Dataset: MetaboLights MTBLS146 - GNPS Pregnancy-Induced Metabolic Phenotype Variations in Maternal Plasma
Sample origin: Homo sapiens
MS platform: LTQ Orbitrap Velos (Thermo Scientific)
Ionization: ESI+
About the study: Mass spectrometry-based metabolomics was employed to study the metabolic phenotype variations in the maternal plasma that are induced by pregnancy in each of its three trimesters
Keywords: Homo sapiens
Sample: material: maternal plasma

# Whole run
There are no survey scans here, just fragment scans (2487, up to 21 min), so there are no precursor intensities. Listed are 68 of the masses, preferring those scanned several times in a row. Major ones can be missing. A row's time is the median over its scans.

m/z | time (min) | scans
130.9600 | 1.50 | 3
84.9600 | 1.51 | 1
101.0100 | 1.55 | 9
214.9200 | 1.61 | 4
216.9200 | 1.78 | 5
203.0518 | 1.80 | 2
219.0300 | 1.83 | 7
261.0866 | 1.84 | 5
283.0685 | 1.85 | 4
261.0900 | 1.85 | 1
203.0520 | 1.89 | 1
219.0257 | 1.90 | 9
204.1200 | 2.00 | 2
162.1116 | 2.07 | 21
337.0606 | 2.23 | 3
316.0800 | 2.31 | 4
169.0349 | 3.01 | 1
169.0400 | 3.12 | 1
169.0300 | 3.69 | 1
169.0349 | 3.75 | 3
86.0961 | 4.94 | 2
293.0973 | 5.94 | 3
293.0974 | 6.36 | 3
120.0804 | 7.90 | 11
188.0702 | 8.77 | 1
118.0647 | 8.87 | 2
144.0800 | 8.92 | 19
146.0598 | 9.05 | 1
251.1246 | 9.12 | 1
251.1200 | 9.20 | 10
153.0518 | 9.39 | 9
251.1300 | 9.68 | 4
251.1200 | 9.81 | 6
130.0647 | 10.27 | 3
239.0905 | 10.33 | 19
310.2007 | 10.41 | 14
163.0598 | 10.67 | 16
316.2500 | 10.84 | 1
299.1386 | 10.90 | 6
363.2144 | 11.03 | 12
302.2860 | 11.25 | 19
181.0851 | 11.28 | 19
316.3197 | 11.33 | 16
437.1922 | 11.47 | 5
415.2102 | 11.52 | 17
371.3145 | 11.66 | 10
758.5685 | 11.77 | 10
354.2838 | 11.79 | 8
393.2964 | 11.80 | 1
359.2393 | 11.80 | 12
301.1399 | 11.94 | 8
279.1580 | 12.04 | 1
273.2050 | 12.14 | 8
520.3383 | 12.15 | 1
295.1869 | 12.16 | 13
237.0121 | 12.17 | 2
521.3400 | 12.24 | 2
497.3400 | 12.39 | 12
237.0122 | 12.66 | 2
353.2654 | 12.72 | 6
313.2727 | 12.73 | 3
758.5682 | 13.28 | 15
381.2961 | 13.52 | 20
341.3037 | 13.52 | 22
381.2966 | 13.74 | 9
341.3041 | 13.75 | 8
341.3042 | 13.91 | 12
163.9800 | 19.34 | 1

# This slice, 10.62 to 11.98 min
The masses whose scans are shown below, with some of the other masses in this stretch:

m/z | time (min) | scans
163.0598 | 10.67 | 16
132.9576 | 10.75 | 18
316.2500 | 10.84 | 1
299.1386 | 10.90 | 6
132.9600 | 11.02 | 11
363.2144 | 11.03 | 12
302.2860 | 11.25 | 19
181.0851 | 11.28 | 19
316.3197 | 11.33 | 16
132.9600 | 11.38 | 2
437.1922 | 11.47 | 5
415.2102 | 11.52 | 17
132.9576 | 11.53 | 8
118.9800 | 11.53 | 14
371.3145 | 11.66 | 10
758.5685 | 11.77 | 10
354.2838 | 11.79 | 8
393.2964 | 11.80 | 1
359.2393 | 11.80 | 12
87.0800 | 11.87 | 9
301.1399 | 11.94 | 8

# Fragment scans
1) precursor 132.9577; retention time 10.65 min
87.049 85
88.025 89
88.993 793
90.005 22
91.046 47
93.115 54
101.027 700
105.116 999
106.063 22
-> Reads as inorganic or metal-containing ion. This scan alone may not settle the call.

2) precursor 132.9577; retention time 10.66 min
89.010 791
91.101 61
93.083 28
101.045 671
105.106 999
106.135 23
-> Reads as inorganic or metal-containing ion. This scan alone may not settle the call.

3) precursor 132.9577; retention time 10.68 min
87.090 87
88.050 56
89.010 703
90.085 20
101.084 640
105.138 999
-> Reads as inorganic or metal-containing ion. This scan alone may not settle the call.

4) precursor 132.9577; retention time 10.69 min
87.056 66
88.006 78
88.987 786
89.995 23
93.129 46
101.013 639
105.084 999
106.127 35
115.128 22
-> Reads as inorganic or metal-containing ion. This scan alone may not settle the call.

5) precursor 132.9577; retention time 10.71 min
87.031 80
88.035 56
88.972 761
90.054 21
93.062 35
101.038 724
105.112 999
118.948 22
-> Reads as inorganic or metal-containing ion. This scan alone may not settle the call.

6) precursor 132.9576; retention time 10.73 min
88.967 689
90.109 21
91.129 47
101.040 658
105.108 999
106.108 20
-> Reads as inorganic or metal-containing ion. This scan alone may not settle the call.

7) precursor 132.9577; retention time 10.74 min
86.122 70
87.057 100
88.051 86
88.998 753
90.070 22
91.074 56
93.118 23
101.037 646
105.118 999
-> Reads as inorganic or metal-containing ion. This scan alone may not settle the call.

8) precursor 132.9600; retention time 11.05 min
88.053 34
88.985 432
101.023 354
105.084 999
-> Reads as inorganic or metal-containing ion. This scan alone may not settle the call.

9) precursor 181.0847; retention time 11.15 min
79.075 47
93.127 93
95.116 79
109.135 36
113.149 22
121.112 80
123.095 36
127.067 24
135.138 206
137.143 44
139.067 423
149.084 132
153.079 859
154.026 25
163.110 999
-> Tentative composition C10H13O3+. This scan alone may not settle the call. Much of the strong signal is not assigned to this ion.

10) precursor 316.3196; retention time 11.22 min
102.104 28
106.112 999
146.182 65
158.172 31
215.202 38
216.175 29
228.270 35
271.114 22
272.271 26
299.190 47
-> Tentative composition C19H42NO2+. This scan alone may not settle the call. Much of the strong signal is not assigned to this ion.

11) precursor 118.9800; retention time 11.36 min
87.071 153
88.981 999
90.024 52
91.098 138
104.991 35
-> Reads as inorganic or metal-containing ion.

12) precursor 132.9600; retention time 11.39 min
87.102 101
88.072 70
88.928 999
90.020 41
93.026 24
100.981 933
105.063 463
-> Reads as inorganic or metal-containing ion.

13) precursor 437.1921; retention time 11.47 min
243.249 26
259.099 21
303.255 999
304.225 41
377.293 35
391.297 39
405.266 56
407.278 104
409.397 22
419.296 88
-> Tentative composition C24H30NaO6+. Another ion of the same compound would help confirm this. Much of the strong signal is not assigned to this ion.

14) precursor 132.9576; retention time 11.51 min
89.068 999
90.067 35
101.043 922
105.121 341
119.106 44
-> Reads as inorganic or metal-containing ion. This scan alone may not settle the call.

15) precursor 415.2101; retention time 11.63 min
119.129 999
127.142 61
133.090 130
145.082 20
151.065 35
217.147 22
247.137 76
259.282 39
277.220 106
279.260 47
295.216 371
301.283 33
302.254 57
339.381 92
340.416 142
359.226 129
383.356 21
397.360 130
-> Tentative composition C24H31O6+. This scan alone may not settle the call. Much of the strong signal is not assigned to this ion.

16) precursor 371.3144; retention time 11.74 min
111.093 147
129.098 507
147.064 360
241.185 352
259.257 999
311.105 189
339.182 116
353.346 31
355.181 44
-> Tentative composition C22H43O4+. This scan alone may not settle the call. Much of the strong signal is not assigned to this ion.

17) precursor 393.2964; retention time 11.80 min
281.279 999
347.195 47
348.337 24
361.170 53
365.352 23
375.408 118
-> Tentative composition C22H42NaO4+. Another ion of the same compound would help confirm this.

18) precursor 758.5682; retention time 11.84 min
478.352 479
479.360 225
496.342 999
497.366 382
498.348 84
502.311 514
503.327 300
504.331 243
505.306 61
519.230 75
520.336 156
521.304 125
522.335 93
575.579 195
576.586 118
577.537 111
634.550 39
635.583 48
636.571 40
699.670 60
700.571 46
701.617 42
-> Tentative composition C42H81NO8P+. This scan alone may not settle the call.
Assigned peaks:
- 478.352 C28H48NO5+
- 496.342 C24H51NO7P+
- 520.336 C26H51NO7P+
- 575.579 C39H75O2+

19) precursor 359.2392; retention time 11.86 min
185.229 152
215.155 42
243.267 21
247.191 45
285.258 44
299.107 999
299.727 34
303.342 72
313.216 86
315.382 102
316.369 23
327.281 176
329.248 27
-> Reads as siloxane background ion. This scan alone may not settle the call.

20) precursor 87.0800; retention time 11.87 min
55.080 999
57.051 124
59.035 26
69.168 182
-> Composition C5H11O+; not identified further. This scan alone may not settle the call. Much of the strong signal is not assigned to this ion.

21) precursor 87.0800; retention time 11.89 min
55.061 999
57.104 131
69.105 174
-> Composition C5H11O+; not identified further. This scan alone may not settle the call. Much of the strong signal is not assigned to this ion.

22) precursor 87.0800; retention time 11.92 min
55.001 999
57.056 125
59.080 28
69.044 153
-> Composition C5H11O+; not identified further. This scan alone may not settle the call. Much of the strong signal is not assigned to this ion.

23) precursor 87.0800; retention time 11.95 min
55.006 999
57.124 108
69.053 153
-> Tentative composition C5H11O+. This scan alone may not settle the call. Much of the strong signal is not assigned to this ion.

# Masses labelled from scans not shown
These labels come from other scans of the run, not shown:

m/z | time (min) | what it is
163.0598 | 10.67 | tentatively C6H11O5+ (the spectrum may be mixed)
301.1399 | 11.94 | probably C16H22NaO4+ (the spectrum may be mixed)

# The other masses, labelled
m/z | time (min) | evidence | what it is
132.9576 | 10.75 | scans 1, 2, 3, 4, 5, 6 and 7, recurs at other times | probably an inorganic or metal-containing ion (perhaps background, or a peak's tail)
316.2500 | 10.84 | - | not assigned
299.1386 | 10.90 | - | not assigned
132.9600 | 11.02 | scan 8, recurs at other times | probably an inorganic or metal-containing ion (perhaps background, or a peak's tail)
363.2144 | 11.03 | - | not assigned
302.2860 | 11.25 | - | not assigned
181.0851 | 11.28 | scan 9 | tentatively C10H13O3+ (the spectrum may be mixed)
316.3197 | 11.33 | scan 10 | tentatively C19H42NO2+ (the spectrum may be mixed)
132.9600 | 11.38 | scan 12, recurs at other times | probably an inorganic or metal-containing ion (perhaps background, or a peak's tail)
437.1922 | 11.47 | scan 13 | tentatively C24H30NaO6+ (the spectrum may be mixed)
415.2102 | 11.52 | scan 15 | tentatively C24H31O6+ (the spectrum may be mixed)
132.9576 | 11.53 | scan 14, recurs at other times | probably an inorganic or metal-containing ion (perhaps background, or a peak's tail)
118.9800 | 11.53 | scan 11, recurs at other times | probably an inorganic or metal-containing ion (perhaps background, or a peak's tail)
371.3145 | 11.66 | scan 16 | tentatively C22H43O4+ (the spectrum may be mixed)
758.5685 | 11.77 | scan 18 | tentatively C42H81NO8P+
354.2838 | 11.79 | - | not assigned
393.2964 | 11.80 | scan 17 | tentatively C22H42NaO4+
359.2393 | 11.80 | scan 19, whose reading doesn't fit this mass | not assigned
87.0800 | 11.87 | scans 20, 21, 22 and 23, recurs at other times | probably C5H11O+ (the spectrum may be mixed) (perhaps background, or a peak's tail)